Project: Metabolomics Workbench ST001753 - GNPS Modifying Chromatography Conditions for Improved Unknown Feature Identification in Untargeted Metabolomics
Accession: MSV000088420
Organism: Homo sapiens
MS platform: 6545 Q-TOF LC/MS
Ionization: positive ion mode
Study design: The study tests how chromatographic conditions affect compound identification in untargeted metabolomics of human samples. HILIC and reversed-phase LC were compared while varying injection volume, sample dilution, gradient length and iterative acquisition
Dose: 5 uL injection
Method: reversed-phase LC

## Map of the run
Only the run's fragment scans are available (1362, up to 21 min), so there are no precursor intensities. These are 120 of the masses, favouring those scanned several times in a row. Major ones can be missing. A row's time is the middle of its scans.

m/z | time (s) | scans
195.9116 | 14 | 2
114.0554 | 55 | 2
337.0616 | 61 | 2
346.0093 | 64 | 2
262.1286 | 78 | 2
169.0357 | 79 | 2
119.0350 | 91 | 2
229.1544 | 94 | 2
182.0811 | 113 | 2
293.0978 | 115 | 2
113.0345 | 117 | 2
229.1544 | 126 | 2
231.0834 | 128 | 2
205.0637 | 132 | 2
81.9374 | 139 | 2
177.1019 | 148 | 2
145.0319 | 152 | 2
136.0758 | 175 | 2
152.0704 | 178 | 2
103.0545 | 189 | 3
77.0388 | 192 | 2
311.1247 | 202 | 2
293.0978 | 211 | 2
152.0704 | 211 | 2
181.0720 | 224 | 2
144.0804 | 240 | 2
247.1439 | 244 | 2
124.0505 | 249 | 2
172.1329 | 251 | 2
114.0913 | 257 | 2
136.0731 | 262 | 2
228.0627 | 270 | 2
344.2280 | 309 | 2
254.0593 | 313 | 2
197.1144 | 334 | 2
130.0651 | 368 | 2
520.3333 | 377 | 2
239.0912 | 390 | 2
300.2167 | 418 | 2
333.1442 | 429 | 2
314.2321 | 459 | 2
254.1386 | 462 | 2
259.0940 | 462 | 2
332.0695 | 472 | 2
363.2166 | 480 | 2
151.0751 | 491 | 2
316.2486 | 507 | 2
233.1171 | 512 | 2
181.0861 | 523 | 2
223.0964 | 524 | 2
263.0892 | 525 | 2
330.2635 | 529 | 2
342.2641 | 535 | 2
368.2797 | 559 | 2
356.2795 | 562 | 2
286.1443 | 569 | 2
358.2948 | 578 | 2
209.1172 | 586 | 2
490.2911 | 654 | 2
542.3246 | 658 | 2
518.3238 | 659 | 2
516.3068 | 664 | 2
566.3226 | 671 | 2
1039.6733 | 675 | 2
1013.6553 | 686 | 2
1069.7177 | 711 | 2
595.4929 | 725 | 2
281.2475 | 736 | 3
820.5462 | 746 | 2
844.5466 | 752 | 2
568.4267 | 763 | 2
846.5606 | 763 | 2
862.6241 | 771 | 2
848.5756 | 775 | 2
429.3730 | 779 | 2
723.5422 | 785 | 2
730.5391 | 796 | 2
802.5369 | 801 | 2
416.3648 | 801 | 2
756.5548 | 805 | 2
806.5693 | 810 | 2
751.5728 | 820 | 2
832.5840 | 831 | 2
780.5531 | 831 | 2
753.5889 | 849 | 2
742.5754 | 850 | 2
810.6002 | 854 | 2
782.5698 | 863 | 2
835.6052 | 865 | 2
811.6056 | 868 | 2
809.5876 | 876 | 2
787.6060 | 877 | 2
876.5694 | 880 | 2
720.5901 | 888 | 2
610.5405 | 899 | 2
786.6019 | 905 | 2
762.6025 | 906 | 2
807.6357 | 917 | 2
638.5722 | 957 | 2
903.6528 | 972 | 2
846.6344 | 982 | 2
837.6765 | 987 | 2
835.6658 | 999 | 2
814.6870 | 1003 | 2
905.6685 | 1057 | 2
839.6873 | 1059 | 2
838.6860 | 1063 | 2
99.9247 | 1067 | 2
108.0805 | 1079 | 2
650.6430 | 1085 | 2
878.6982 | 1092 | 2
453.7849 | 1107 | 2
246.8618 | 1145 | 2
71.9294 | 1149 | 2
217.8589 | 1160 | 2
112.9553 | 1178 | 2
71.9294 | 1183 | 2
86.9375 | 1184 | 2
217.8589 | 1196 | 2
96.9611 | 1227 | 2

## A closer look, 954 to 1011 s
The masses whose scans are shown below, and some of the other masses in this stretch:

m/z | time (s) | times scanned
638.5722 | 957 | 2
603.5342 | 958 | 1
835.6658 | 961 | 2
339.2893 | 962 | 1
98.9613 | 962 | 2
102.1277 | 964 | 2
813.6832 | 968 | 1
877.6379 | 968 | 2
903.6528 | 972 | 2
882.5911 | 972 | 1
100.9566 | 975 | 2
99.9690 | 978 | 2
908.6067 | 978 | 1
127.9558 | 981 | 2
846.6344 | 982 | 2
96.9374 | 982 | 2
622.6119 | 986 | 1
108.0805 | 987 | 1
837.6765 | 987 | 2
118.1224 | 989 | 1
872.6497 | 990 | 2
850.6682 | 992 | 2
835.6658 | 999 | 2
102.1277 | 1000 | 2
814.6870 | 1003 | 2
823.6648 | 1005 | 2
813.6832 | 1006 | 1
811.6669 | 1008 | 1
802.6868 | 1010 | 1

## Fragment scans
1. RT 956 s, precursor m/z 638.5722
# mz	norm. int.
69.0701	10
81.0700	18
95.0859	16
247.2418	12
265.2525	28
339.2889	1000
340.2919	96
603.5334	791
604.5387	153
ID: Level 3: DG 18:1_18:1 | C39H72O5 | [M+NH4]+.
Peaks: m/z 603.5334 C39H71O4+ (H2O + NH3 lost); m/z 339.2889 C21H39O3+

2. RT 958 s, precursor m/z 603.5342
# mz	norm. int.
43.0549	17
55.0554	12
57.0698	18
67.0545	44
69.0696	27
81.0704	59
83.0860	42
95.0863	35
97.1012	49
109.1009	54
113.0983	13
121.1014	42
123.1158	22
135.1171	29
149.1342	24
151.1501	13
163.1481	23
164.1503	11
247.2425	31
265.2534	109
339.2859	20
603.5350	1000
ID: C39H71O4+; most likely C39H72O5 as [M+H-H2O]+. No structure assigned. (p = 0.89).
Peaks: m/z 603.5350 C39H71O4+ (precursor); m/z 265.2534 C18H33O+; m/z 247.2425 C18H31+; m/z 163.1481 C12H19+; m/z 135.1171 C10H15+; m/z 123.1158 C9H15+; m/z 121.1014 C9H13+; m/z 109.1009 C8H13+; m/z 97.1012 C7H13+; m/z 95.0863 C7H11+; m/z 83.0860 C6H11+; m/z 81.0704 C6H9+; m/z 69.0696 C5H9+; m/z 67.0545 C5H7+; m/z 57.0698 C4H9+; m/z 43.0549 C3H7+

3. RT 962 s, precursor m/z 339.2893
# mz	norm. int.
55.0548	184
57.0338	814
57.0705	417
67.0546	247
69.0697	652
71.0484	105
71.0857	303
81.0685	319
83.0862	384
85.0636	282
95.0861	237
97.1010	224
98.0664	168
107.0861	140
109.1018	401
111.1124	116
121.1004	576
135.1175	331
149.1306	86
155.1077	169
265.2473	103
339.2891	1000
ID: The ion is C21H39O3+. (p = 1.00).
Peaks: m/z 339.2891 C21H39O3+ (precursor); m/z 135.1175 C10H15+; m/z 121.1004 C9H13+; m/z 109.1018 C8H13+; m/z 107.0861 C8H11+; m/z 97.1010 C7H13+; m/z 95.0861 C7H11+; m/z 83.0862 C6H11+; m/z 71.0857 C5H11+; m/z 71.0484 C4H7O+; m/z 69.0697 C5H9+; m/z 67.0546 C5H7+; m/z 57.0705 C4H9+; m/z 57.0338 C3H5O+; m/z 55.0548 C4H7+

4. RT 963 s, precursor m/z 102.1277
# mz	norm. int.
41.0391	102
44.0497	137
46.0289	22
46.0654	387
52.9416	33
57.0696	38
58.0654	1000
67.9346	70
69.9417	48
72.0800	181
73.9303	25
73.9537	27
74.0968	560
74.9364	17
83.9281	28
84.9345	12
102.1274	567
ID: [M+H]+ of C6H15N; a weak lead is Triethylamine, CCN(CC)CC or something close to it. (p = 0.50). Class: Organonitrogen compounds.
Ranked candidates for C6H15N [M+H]+: Triethylamine, CCN(CC)CC: 47%; something else: 53%
Peaks: m/z 102.1274 C6H16N+ (precursor); m/z 74.0968 C4H12N+ (C2H4 lost); m/z 72.0800 C4H10N+ (C2H6 lost); m/z 58.0654 C3H8N+ (C3H8 lost); m/z 46.0654 C2H8N+ (C4H8 lost); m/z 44.0497 C2H6N+ (C4H10 lost); m/z 41.0391 C3H5+

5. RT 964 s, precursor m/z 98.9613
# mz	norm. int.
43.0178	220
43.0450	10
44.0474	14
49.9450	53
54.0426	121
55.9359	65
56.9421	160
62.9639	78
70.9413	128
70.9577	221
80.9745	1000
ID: Reads as inorganic or metal-containing ion. (p = 0.80)

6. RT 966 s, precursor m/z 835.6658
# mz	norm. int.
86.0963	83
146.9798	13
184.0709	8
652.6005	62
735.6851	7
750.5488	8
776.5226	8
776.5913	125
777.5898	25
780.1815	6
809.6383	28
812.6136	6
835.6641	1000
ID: [M+Na]+ of SM 42:2;O2, C47H93N2O6P. (p = 0.96).
Peaks: m/z 835.6641 C47H93N2NaO6P+ (precursor); m/z 777.5898 C43H83N2NaO6P+ (C4H10 lost); m/z 776.5913 C44H84NNaO6P+ (C3H9N lost); m/z 86.0963 C5H12N+

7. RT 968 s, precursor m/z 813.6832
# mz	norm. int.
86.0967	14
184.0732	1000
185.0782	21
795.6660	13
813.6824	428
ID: C47H94N2O6P+; most likely C47H93N2O6P as [M+H]+. No structure assigned. (p = 0.91). Class: Sphingolipids.
Peaks: m/z 813.6824 C47H94N2O6P+ (precursor); m/z 184.0732 C5H15NO4P+

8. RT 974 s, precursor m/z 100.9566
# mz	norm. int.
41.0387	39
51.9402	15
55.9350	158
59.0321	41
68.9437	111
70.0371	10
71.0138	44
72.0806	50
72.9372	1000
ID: Reads as inorganic or metal-containing ion. (p = 0.80)

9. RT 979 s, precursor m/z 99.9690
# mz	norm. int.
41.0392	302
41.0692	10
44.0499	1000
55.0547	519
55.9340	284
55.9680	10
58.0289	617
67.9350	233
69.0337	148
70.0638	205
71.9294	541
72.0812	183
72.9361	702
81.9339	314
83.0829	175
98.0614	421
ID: Unknown.

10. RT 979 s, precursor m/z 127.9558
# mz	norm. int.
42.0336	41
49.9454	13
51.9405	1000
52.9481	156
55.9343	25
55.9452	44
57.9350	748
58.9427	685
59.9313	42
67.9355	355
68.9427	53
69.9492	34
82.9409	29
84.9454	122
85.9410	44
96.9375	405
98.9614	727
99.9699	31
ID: Reads as inorganic or metal-containing ion. (p = 0.80)

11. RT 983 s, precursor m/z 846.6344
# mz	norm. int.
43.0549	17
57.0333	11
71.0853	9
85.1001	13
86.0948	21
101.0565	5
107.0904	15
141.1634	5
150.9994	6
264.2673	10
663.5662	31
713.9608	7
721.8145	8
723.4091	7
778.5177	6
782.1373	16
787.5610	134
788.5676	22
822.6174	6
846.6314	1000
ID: C48H90NNaO7P+; most likely C48H90NO7P as [M+Na]+. No structure assigned. (p = 0.90). Class: Glycerophospholipids.
Peaks: m/z 846.6314 C48H90NNaO7P+ (precursor); m/z 788.5676 C45H82NaO7P+•; m/z 787.5610 C45H81NaO7P+ (C3H9N lost); m/z 264.2673 C18H34N+; m/z 150.9994 C5H4NaO4+; m/z 85.1001 C6H13+; m/z 71.0853 C5H11+; m/z 57.0333 C3H5O+; m/z 43.0549 C3H7+

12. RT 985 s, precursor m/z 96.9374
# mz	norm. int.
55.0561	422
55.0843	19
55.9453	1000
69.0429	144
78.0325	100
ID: Reads as inorganic or metal-containing ion. This scan alone may not settle the call. (p = 0.77)

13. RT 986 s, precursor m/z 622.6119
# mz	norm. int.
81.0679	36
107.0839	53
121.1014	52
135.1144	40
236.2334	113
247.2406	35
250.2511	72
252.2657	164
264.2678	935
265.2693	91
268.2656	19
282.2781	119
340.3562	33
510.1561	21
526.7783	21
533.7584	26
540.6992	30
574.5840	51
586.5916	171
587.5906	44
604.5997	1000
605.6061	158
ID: ceramide; Cer 18:1;O2/22:0; C40H79NO3; [M+H]+. Double-bond positions are not determined.
Peaks: m/z 604.5997 C40H78NO2+ (H2O lost); m/z 586.5916 C40H76NO+ (2 H2O lost); m/z 282.2781 C18H36NO+; m/z 264.2678 C18H34N+; m/z 121.1014 C9H13+

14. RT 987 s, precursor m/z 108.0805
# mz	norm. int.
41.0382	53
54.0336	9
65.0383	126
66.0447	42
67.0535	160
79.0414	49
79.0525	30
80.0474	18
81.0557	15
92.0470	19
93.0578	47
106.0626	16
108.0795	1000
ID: Putatively 2,6-Dimethylpyridine (C7H9N, [M+H]+): Cc1cccc(C)n1 Ambiguous: 3,5-Dimethylpyridine (Cc1cncc(C)c1) fits too.
Peaks: m/z 108.0795 C7H10N+ (precursor); m/z 93.0578 C6H7N+•; m/z 67.0535 C5H7+ (C2H3N lost); m/z 65.0383 C5H5+ (C2H5N lost); m/z 41.0382 C3H5+ (C4H5N lost)

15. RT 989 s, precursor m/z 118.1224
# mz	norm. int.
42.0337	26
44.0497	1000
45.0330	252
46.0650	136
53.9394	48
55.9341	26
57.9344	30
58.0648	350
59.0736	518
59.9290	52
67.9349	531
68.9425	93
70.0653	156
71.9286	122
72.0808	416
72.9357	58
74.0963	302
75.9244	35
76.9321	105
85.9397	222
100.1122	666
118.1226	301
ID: [M+H]+ of C6H15NO; a weak lead is N,N-Diethylethanolamine, CCN(CC)CCO or something close to it. (p = 0.62). Class: Organonitrogen compounds.
Ranked candidates for C6H15NO [M+H]+: N,N-Diethylethanolamine, CCN(CC)CCO: 38%; something else: 62%
Peaks: m/z 118.1226 C6H16NO+ (precursor); m/z 100.1122 C6H14N+ (H2O lost); m/z 74.0963 C4H12N+ (C2H4O lost); m/z 72.0808 C4H10N+ (C2H6O lost); m/z 70.0653 C4H8N+; m/z 58.0648 C3H8N+ (C3H8O lost); m/z 46.0650 C2H8N+ (C4H8O lost); m/z 45.0330 C2H5O+ (C4H11N lost); m/z 44.0497 C2H6N+ (C4H10O lost)

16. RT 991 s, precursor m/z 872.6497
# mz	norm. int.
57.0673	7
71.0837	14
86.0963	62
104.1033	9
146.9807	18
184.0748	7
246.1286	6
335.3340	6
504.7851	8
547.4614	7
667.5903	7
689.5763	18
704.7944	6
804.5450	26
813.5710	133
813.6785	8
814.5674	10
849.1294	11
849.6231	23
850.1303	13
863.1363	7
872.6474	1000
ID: Ion formula probably C50H92NNaO7P+. Another ion of the same compound would help confirm this.

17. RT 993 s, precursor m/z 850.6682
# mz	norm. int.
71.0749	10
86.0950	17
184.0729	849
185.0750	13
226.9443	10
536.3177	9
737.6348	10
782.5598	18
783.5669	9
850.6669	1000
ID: Lipid: PC O-42:5 (C50H92NO7P, [M+H]+). Only the total of carbons and double bonds is known.
Peaks: m/z 850.6669 C50H93NO7P+ (precursor); m/z 184.0729 C5H15NO4P+

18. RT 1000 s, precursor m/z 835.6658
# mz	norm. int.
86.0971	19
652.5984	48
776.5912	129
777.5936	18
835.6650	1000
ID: [M+Na]+ of SM 42:2;O2, C47H93N2O6P. (p = 0.98).
Peaks: m/z 835.6650 C47H93N2NaO6P+ (precursor); m/z 776.5912 C44H84NNaO6P+ (C3H9N lost); m/z 652.5984 C42H79NNaO2+ (C5H14NO4P lost); m/z 86.0971 C5H12N+

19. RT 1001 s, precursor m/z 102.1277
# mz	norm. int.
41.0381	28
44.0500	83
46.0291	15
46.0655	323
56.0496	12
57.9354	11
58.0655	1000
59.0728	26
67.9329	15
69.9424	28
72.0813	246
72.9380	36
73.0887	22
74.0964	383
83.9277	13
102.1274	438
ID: [M+H]+ of C6H15N; a weak lead is Triethylamine, CCN(CC)CC or something close to it. (p = 0.50). Class: Organonitrogen compounds.
Ranked candidates for C6H15N [M+H]+: Triethylamine, CCN(CC)CC: 47%; something else: 53%
Peaks: m/z 102.1274 C6H16N+ (precursor); m/z 74.0964 C4H12N+ (C2H4 lost); m/z 72.0813 C4H10N+ (C2H6 lost); m/z 58.0655 C3H8N+ (C3H8 lost); m/z 46.0655 C2H8N+ (C4H8 lost); m/z 44.0500 C2H6N+ (C4H10 lost)

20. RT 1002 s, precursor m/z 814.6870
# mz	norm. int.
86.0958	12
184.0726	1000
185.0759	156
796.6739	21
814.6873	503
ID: Probably SM 42:2;O2, C47H93N2O6P, as [M+H]+. The selected precursor is its M+1 isotope peak. (p = 0.86)

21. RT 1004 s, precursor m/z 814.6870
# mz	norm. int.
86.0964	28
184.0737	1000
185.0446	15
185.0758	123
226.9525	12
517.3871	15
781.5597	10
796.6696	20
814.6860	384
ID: Probably SM 42:2;O2, C47H93N2O6P, as [M+H]+. The selected precursor is its M+1 isotope peak. (p = 0.88)

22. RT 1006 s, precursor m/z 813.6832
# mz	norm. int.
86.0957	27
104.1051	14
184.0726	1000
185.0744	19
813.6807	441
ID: C47H94N2O6P+; most likely C47H93N2O6P as [M+H]+. No structure assigned. (p = 0.97). Class: Sphingolipids.
Peaks: m/z 813.6807 C47H94N2O6P+ (precursor); m/z 184.0726 C5H15NO4P+

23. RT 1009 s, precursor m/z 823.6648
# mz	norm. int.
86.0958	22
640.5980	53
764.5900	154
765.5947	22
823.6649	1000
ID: C46H93N2NaO6P+; most likely C46H93N2O6P as [M+Na]+. No structure assigned. (p = 0.89).
Peaks: m/z 823.6649 C46H93N2NaO6P+ (precursor); m/z 764.5900 C43H84NNaO6P+ (C3H9N lost); m/z 640.5980 C41H79NNaO2+ (C5H14NO4P lost); m/z 86.0958 C5H12N+

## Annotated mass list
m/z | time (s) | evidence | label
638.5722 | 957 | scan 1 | DG 18:1_18:1, C39H72O5 [M+NH4]+
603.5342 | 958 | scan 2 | probably C39H72O5 [M+H-H2O]+
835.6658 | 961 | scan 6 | SM 42:2;O2, C47H93N2O6P [M+Na]+
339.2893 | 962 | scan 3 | C21H39O3+
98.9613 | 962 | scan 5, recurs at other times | probably an inorganic or metal-containing ion (perhaps background, or a peak's tail)
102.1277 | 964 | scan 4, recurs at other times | tentatively Triethylamine or an isomer, C6H15N [M+H]+, usually a lab contaminant (perhaps background, or a peak's tail)
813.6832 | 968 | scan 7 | probably C47H93N2O6P [M+H]+
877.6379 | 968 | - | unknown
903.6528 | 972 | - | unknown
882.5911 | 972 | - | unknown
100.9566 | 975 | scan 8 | probably an inorganic or metal-containing ion
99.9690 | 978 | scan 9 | unknown
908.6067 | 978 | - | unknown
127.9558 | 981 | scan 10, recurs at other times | probably an inorganic or metal-containing ion (perhaps background, or a peak's tail)
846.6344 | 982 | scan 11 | probably C48H90NO7P [M+Na]+
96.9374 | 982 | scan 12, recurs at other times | probably an inorganic or metal-containing ion (perhaps background, or a peak's tail)
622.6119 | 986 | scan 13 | Cer 18:1;O2/22:0, C40H79NO3 [M+H]+
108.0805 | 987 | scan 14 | putatively 2,6-Dimethylpyridine or an isomer, C7H9N [M+H]+, usually a lab contaminant
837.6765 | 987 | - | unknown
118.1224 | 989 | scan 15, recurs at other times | tentatively N,N-Diethylethanolamine or an isomer, C6H15NO [M+H]+, usually a lab contaminant (perhaps background, or a peak's tail)
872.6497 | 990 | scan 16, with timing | probably [M+Na]+ of the molecule that gives 850.6682 (PC O-42:5)
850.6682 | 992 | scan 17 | PC O-42:5, C50H92NO7P [M+H]+
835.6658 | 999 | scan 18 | SM 42:2;O2, C47H93N2O6P [M+Na]+
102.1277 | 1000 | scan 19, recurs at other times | tentatively Triethylamine or an isomer, C6H15N [M+H]+, usually a lab contaminant (perhaps background, or a peak's tail)
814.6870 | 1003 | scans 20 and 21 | perhaps an isotope peak of C47H94N2O6P+
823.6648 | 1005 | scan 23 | probably C46H93N2O6P [M+Na]+
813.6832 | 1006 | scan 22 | probably C47H93N2O6P [M+H]+
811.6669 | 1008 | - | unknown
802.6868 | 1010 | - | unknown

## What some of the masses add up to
- At 992 s, 2 masses probably come from one molecule, PC O-42:5 (C50H92NO7P): 850.6682 [M+H]+ and 872.6497 [M+Na]+.